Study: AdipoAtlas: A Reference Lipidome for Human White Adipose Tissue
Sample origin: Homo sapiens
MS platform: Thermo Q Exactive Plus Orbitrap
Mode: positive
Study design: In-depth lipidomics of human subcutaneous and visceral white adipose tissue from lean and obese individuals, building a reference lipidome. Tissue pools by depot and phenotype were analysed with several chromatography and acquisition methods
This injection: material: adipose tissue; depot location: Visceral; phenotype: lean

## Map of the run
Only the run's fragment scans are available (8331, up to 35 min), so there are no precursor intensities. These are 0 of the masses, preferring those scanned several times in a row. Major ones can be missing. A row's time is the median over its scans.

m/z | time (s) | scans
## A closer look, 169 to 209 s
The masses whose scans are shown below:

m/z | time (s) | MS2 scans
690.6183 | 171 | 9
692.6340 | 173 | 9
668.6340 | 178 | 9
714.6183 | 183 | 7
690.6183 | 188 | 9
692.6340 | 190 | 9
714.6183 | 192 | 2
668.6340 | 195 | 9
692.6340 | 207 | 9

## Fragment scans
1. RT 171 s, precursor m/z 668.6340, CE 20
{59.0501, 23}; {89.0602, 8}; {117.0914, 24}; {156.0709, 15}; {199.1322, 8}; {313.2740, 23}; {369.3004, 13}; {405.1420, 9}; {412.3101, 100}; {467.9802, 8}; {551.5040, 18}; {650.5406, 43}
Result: Best ion formula, uncertain: C45H82NO2+. Much of the strong signal is not assigned to this ion.

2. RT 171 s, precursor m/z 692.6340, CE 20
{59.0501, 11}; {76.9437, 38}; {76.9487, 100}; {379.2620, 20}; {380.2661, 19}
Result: Best ion formula, uncertain: C47H82NO2+.

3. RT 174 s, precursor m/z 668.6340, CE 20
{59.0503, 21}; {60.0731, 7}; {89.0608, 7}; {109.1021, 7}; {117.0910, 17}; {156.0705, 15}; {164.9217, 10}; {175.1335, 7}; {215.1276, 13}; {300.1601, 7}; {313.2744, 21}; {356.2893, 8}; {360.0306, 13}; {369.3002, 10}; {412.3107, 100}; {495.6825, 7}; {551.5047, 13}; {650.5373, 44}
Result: Best ion formula, uncertain: C45H82NO2+. Much of the strong signal is not assigned to this ion.

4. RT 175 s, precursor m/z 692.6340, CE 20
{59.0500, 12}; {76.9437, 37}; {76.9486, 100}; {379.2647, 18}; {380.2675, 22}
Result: Best ion formula, uncertain: C47H82NO2+.

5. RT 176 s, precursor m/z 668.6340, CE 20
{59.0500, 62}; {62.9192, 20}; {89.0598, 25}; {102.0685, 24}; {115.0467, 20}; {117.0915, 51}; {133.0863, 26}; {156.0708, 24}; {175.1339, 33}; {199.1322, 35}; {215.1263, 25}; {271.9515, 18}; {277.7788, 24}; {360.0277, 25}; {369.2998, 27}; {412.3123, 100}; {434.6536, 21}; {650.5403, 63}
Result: Best ion formula, uncertain: C45H82NO2+. Much of the strong signal is not assigned to this ion.

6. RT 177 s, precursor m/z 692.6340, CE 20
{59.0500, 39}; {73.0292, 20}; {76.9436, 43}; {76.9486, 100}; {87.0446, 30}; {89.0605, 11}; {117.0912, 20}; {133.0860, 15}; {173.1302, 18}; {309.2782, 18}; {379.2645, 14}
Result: Best ion formula, uncertain: C47H82NO2+.

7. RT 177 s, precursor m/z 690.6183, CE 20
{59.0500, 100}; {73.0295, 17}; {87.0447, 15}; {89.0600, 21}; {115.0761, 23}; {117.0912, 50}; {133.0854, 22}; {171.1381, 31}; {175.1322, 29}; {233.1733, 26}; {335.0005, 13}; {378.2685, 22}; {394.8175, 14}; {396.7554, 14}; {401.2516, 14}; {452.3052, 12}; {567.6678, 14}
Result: Best ion formula, uncertain: C47H80NO2+.
Annotated peaks: 171.1381 = C10H19O2+; 117.0912 = C6H13O2+; 115.0761 = C6H11O2+; 87.0447 = C4H7O2+; 73.0295 = C3H5O2+; 59.0500 = C3H7O+
Candidates for C47H76O2 [M+NH4]+, with the chance of each: CCC=CCC=CCC=CCC=CCCCCCC(=O)OC1CCC2(C)C(=CCC3C2CCC2(C)C(C(C)CCC(C)C(C)C)CCC32)C1, p=19%; SE 29:1/18:4, CCC=CCC=CCC=CCC=CCCCCC(=O)OC1CCC2(C)C(=CCC3C2CCC2(C)C(C(C)CCC(CC)C(C)C)CCC32)C1, p=8%; other, p=73%

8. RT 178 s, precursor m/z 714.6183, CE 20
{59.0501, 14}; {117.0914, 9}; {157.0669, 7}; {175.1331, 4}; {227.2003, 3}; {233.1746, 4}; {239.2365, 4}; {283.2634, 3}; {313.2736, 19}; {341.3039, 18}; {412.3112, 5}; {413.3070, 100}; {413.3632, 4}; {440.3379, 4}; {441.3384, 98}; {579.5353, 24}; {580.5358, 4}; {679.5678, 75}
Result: Best ion formula, uncertain: C47H81NNaO2+. This ion alone may not settle the call.
Annotated peaks: 117.0914 = C6H13O2+; 59.0501 = C3H7O+

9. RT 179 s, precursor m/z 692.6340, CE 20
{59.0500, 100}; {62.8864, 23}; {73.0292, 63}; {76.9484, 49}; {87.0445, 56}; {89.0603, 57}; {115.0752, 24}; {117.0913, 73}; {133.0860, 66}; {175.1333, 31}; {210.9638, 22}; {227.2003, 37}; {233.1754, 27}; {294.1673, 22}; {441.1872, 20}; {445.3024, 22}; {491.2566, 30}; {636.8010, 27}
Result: Best ion formula, uncertain: C47H82NO2+.
Annotated peaks: 227.2003 = C14H27O2+; 117.0913 = C6H13O2+; 115.0752 = C6H11O2+; 87.0445 = C4H7O2+; 73.0292 = C3H5O2+; 59.0500 = C3H7O+

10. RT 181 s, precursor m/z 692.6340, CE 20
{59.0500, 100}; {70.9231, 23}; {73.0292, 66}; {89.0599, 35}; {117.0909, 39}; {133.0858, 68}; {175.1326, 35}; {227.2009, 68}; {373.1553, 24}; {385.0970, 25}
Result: Best ion formula, uncertain: C47H82NO2+. This scan alone may not settle the call.
Annotated peaks: 227.2009 = C14H27O2+; 117.0909 = C6H13O2+; 73.0292 = C3H5O2+; 59.0500 = C3H7O+

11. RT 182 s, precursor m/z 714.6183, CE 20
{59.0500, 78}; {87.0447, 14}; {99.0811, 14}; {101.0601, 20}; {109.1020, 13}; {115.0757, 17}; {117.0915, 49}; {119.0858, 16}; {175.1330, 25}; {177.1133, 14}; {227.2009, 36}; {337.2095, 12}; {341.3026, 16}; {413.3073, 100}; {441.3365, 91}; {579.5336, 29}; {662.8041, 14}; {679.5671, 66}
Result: Best ion formula, uncertain: C47H81NNaO2+. This ion alone may not settle the call.
Annotated peaks: 227.2009 = C14H27O2+; 119.0858 = C9H11+; 117.0915 = C6H13O2+; 115.0757 = C6H11O2+; 109.1020 = C8H13+; 101.0601 = C5H9O2+; 99.0811 = C6H11O+; 87.0447 = C4H7O2+; 59.0500 = C3H7O+

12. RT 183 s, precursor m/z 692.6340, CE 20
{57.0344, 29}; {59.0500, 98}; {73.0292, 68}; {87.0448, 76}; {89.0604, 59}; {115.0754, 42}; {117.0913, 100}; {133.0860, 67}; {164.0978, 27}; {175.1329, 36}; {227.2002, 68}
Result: Best ion formula, uncertain: C47H82NO2+.
Annotated peaks: 227.2002 = C14H27O2+; 117.0913 = C6H13O2+; 115.0754 = C6H11O2+; 87.0448 = C4H7O2+; 73.0292 = C3H5O2+; 59.0500 = C3H7O+; 57.0344 = C3H5O+
Candidates for C47H78O2 [M+NH4]+, with the chance of each: CCCCCC=CCC=CCC=CCCCCC(=O)OC1CCC2(C)C(=CCC3C2CCC2(C)C(C(C)CCC(CC)C(C)C)CCC32)C1, p=6%; CCCCCC=CCC=CCC=CCC=CCCCC(=O)OC1CCC2(C)C(CCC3C2CCC2(C)C(C(C)CCCC(C)C)CCC32)C1, p=5%; other, p=89%

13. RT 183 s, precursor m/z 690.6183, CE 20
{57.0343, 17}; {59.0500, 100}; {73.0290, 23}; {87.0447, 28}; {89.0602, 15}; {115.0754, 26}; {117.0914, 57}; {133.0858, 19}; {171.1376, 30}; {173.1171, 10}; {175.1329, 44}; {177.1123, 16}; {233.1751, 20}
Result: Best ion formula, uncertain: C47H80NO2+.
Annotated peaks: 171.1376 = C10H19O2+; 117.0914 = C6H13O2+; 115.0754 = C6H11O2+; 87.0447 = C4H7O2+; 73.0290 = C3H5O2+; 59.0500 = C3H7O+; 57.0343 = C3H5O+
Candidates for C47H76O2 [M+NH4]+, with the chance of each: CCC=CCC=CCC=CCC=CCCCCCC(=O)OC1CCC2(C)C(=CCC3C2CCC2(C)C(C(C)CCC(C)C(C)C)CCC32)C1, p=19%; SE 29:1/18:4, CCC=CCC=CCC=CCC=CCCCCC(=O)OC1CCC2(C)C(=CCC3C2CCC2(C)C(C(C)CCC(CC)C(C)C)CCC32)C1, p=8%; other, p=73%

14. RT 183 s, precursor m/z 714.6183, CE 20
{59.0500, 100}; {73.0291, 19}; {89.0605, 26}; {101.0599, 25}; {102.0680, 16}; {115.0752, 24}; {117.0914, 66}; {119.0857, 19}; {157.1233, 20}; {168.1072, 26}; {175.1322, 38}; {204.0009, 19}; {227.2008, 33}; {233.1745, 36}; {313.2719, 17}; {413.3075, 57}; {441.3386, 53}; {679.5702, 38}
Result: Best ion formula, uncertain: C47H81NNaO2+. This ion alone may not settle the call.
Annotated peaks: 227.2008 = C14H27O2+; 157.1233 = C9H17O2+; 119.0857 = C9H11+; 117.0914 = C6H13O2+; 115.0752 = C6H11O2+; 101.0599 = C5H9O2+; 73.0291 = C3H5O2+; 59.0500 = C3H7O+

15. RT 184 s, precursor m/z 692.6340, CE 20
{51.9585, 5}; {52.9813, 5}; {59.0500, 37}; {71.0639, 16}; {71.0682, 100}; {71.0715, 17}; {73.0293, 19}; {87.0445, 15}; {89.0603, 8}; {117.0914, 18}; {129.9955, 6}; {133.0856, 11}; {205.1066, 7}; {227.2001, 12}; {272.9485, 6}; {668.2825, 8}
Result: Best ion formula, uncertain: C47H82NO2+. This scan alone may not settle the call. Much of the strong signal is not assigned to this ion.

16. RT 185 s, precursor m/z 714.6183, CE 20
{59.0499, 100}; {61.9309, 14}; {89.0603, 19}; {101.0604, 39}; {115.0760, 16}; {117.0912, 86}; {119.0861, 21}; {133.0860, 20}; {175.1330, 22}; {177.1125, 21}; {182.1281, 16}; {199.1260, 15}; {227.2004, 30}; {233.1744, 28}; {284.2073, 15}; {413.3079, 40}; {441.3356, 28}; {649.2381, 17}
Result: Best ion formula, uncertain: C47H81NNaO2+. This ion alone may not settle the call.
Annotated peaks: 227.2004 = C14H27O2+; 119.0861 = C9H11+; 117.0912 = C6H13O2+; 115.0760 = C6H11O2+; 101.0604 = C5H9O2+; 59.0499 = C3H7O+

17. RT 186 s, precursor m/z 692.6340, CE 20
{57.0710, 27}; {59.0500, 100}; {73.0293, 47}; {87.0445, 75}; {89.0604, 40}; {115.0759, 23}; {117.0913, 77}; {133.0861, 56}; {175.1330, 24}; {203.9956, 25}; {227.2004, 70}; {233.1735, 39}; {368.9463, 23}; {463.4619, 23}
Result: Best ion formula, uncertain: C47H82NO2+.
Annotated peaks: 227.2004 = C14H27O2+; 117.0913 = C6H13O2+; 115.0759 = C6H11O2+; 87.0445 = C4H7O2+; 73.0293 = C3H5O2+; 59.0500 = C3H7O+; 57.0710 = C4H9+
Candidates for C47H78O2 [M+NH4]+, with the chance of each: CCCCCC=CCC=CCC=CCCCCC(=O)OC1CCC2(C)C(=CCC3C2CCC2(C)C(C(C)CCC(CC)C(C)C)CCC32)C1, p=6%; CCCCCC=CCC=CCC=CCC=CCCCC(=O)OC1CCC2(C)C(CCC3C2CCC2(C)C(C(C)CCCC(C)C)CCC32)C1, p=5%; other, p=89%

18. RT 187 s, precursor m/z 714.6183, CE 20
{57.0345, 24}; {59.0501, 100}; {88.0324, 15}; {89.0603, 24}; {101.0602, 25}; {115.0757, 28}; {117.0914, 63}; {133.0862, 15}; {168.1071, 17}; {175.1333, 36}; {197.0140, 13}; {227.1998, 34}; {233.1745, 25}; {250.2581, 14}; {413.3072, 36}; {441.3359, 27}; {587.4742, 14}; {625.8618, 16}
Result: Best ion formula, uncertain: C47H81NNaO2+. This ion alone may not settle the call.
Annotated peaks: 587.4742 = C39H64NaO2+; 227.1998 = C14H27O2+; 117.0914 = C6H13O2+; 115.0757 = C6H11O2+; 101.0602 = C5H9O2+; 59.0501 = C3H7O+; 57.0345 = C3H5O+

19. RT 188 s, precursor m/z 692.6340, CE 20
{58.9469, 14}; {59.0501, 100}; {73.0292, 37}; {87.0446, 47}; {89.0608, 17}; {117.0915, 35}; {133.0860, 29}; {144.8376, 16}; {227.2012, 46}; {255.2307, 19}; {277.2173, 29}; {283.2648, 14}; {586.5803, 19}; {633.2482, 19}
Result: Best ion formula, uncertain: C47H82NO2+.
Annotated peaks: 283.2648 = C18H35O2+; 277.2173 = C18H29O2+; 255.2307 = C16H31O2+; 227.2012 = C14H27O2+; 117.0915 = C6H13O2+; 87.0446 = C4H7O2+; 73.0292 = C3H5O2+; 59.0501 = C3H7O+
Candidates for C47H78O2 [M+NH4]+, with the chance of each: CCCCCC=CCC=CCC=CCC=CCCCC(=O)OC1CCC2(C)C(CCC3C2CCC2(C)C(C(C)CCCC(C)C)CCC32)C1, p=16%; CCC=CCC=CCC=CCCCCCCCCC(=O)OC1CCC2(C)C(=CCC3C2CCC2(C)C(C(C)CCC(C)C(C)C)CCC32)C1, p=11%; CCCCCC=CCC=CCC=CCCCCC(=O)OC1CCC2(C)C(=CCC3C2CCC2(C)C(C(C)CCC(CC)C(C)C)CCC32)C1, p=10%; other, p=63%

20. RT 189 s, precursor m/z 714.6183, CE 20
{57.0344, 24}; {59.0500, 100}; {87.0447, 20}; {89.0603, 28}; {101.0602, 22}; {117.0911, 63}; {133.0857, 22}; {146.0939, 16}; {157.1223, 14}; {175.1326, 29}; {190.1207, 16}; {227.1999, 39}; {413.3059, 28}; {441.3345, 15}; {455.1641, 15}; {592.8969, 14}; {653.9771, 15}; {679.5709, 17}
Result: Best ion formula, uncertain: C47H81NNaO2+. This ion alone may not settle the call.
Annotated peaks: 227.1999 = C14H27O2+; 190.1207 = C10H17NNaO+; 157.1223 = C9H17O2+; 146.0939 = C8H13NNa+; 117.0911 = C6H13O2+; 101.0602 = C5H9O2+; 87.0447 = C4H7O2+; 59.0500 = C3H7O+; 57.0344 = C3H5O+

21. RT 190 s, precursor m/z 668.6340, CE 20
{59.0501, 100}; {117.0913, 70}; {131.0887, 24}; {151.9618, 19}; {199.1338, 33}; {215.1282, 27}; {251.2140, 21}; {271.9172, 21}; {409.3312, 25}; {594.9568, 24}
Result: Best ion formula, uncertain: C45H82NO2+.
Annotated peaks: 117.0913 = C6H13O2+; 59.0501 = C3H7O+

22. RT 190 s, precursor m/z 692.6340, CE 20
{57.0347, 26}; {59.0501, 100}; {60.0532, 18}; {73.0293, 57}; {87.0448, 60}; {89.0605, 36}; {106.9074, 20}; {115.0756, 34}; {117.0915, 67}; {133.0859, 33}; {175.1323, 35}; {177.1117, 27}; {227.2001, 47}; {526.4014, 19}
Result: Best ion formula, uncertain: C47H82NO2+.
Annotated peaks: 227.2001 = C14H27O2+; 117.0915 = C6H13O2+; 115.0756 = C6H11O2+; 87.0448 = C4H7O2+; 73.0293 = C3H5O2+; 59.0501 = C3H7O+; 57.0347 = C3H5O+
Candidates for C47H78O2 [M+NH4]+, with the chance of each: CCCCCC=CCC=CCC=CCCCCC(=O)OC1CCC2(C)C(=CCC3C2CCC2(C)C(C(C)CCC(CC)C(C)C)CCC32)C1, p=6%; CCCCCC=CCC=CCC=CCC=CCCCC(=O)OC1CCC2(C)C(CCC3C2CCC2(C)C(C(C)CCCC(C)C)CCC32)C1, p=5%; other, p=89%

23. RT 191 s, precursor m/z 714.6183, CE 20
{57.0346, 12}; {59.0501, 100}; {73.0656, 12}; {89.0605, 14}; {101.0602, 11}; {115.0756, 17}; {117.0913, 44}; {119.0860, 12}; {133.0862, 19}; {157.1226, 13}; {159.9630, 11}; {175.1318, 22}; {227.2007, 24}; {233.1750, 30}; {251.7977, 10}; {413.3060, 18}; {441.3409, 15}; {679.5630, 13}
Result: Best ion formula, uncertain: C47H81NNaO2+. This ion alone may not settle the call.
Annotated peaks: 227.2007 = C14H27O2+; 157.1226 = C9H17O2+; 119.0860 = C9H11+; 117.0913 = C6H13O2+; 115.0756 = C6H11O2+; 101.0602 = C5H9O2+; 73.0656 = C4H9O+; 59.0501 = C3H7O+; 57.0346 = C3H5O+

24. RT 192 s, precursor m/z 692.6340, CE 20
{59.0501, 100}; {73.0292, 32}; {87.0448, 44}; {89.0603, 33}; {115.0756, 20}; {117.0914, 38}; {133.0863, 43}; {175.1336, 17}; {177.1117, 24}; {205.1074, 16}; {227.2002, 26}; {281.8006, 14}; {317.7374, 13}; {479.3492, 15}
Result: Best ion formula, uncertain: C47H82NO2+.
Annotated peaks: 227.2002 = C14H27O2+; 117.0914 = C6H13O2+; 115.0756 = C6H11O2+; 87.0448 = C4H7O2+; 73.0292 = C3H5O2+; 59.0501 = C3H7O+
Candidates for C47H78O2 [M+NH4]+, with the chance of each: CCCCCC=CCC=CCC=CCCCCC(=O)OC1CCC2(C)C(=CCC3C2CCC2(C)C(C(C)CCC(CC)C(C)C)CCC32)C1, p=6%; CCCCCC=CCC=CCC=CCC=CCCCC(=O)OC1CCC2(C)C(CCC3C2CCC2(C)C(C(C)CCCC(C)C)CCC32)C1, p=5%; other, p=89%

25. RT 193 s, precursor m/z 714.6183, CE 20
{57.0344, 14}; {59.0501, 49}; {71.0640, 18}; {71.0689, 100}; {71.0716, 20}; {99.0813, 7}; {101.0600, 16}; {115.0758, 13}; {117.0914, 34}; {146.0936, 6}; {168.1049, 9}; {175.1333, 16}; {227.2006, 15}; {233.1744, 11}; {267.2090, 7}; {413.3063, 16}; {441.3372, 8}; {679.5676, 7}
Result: Best ion formula, uncertain: C47H81NNaO2+. This ion alone may not settle the call.
Annotated peaks: 227.2006 = C14H27O2+; 146.0936 = C8H13NNa+; 117.0914 = C6H13O2+; 115.0758 = C6H11O2+; 101.0600 = C5H9O2+; 99.0813 = C6H11O+; 59.0501 = C3H7O+; 57.0344 = C3H5O+

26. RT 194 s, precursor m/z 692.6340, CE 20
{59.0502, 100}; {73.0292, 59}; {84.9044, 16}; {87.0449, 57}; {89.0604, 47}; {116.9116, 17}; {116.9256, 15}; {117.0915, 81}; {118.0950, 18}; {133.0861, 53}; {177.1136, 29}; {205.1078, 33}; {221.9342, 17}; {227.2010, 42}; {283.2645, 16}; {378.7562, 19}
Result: Best ion formula, uncertain: C47H82NO2+. This scan alone may not settle the call.
Annotated peaks: 283.2645 = C18H35O2+; 227.2010 = C14H27O2+; 117.0915 = C6H13O2+; 87.0449 = C4H7O2+; 73.0292 = C3H5O2+; 59.0502 = C3H7O+

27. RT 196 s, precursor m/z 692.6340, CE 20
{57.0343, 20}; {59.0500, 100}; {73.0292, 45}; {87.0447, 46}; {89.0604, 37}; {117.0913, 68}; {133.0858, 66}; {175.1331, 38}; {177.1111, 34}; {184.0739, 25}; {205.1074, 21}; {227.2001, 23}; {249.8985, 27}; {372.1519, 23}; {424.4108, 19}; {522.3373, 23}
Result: Best ion formula, uncertain: C47H82NO2+.
Annotated peaks: 424.4108 = C27H54NO2+; 227.2001 = C14H27O2+; 117.0913 = C6H13O2+; 87.0447 = C4H7O2+; 73.0292 = C3H5O2+; 59.0500 = C3H7O+; 57.0343 = C3H5O+

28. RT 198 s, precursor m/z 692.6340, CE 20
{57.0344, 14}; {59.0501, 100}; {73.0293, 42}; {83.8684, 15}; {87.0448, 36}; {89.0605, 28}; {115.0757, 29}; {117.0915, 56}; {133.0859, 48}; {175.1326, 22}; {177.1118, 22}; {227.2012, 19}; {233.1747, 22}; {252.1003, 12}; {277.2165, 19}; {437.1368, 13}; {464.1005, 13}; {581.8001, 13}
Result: Best ion formula, uncertain: C47H82NO2+.
Annotated peaks: 277.2165 = C18H29O2+; 227.2012 = C14H27O2+; 117.0915 = C6H13O2+; 115.0757 = C6H11O2+; 87.0448 = C4H7O2+; 73.0293 = C3H5O2+; 59.0501 = C3H7O+; 57.0344 = C3H5O+
Candidates for C47H78O2 [M+NH4]+, with the chance of each: CCCCCC=CCC=CCC=CCCCCC(=O)OC1CCC2(C)C(=CCC3C2CCC2(C)C(C(C)CCC(CC)C(C)C)CCC32)C1, p=6%; CCCCCC=CCC=CCC=CCC=CCCCC(=O)OC1CCC2(C)C(CCC3C2CCC2(C)C(C(C)CCCC(C)C)CCC32)C1, p=5%; other, p=89%

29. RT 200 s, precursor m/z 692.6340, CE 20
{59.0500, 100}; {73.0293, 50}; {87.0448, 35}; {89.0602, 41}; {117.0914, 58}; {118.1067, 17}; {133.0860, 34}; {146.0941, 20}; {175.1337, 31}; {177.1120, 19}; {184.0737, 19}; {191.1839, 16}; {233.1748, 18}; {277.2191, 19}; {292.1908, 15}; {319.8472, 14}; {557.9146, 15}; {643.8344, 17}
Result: Best ion formula, uncertain: C47H82NO2+.
Annotated peaks: 117.0914 = C6H13O2+; 87.0448 = C4H7O2+; 73.0293 = C3H5O2+; 59.0500 = C3H7O+
Candidates for C47H78O2 [M+NH4]+, with the chance of each: CCCCCC=CCC=CCC=CCCCCC(=O)OC1CCC2(C)C(=CCC3C2CCC2(C)C(C(C)CCC(CC)C(C)C)CCC32)C1, p=6%; CCCCCC=CCC=CCC=CCC=CCCCC(=O)OC1CCC2(C)C(CCC3C2CCC2(C)C(C(C)CCCC(C)C)CCC32)C1, p=5%; other, p=89%

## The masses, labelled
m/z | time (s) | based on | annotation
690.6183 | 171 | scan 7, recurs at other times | tentatively C47H80NO2+ (perhaps background, or a peak's tail)
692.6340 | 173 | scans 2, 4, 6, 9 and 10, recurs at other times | tentatively C47H82NO2+ (perhaps background, or a peak's tail)
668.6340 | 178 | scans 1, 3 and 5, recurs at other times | tentatively C45H82NO2+ (the spectrum may be mixed) (perhaps background, or a peak's tail)
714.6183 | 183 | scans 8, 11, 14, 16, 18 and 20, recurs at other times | tentatively C47H81NNaO2+ (perhaps background, or a peak's tail)
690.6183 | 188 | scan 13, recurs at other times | tentatively C47H80NO2+ (perhaps background, or a peak's tail)
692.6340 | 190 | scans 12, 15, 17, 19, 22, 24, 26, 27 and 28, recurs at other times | tentatively C47H82NO2+ (perhaps background, or a peak's tail)
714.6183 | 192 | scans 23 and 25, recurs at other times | tentatively C47H81NNaO2+ (perhaps background, or a peak's tail)
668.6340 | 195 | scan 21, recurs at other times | tentatively C45H82NO2+ (perhaps background, or a peak's tail)
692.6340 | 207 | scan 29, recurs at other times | tentatively C47H82NO2+ (perhaps background, or a peak's tail)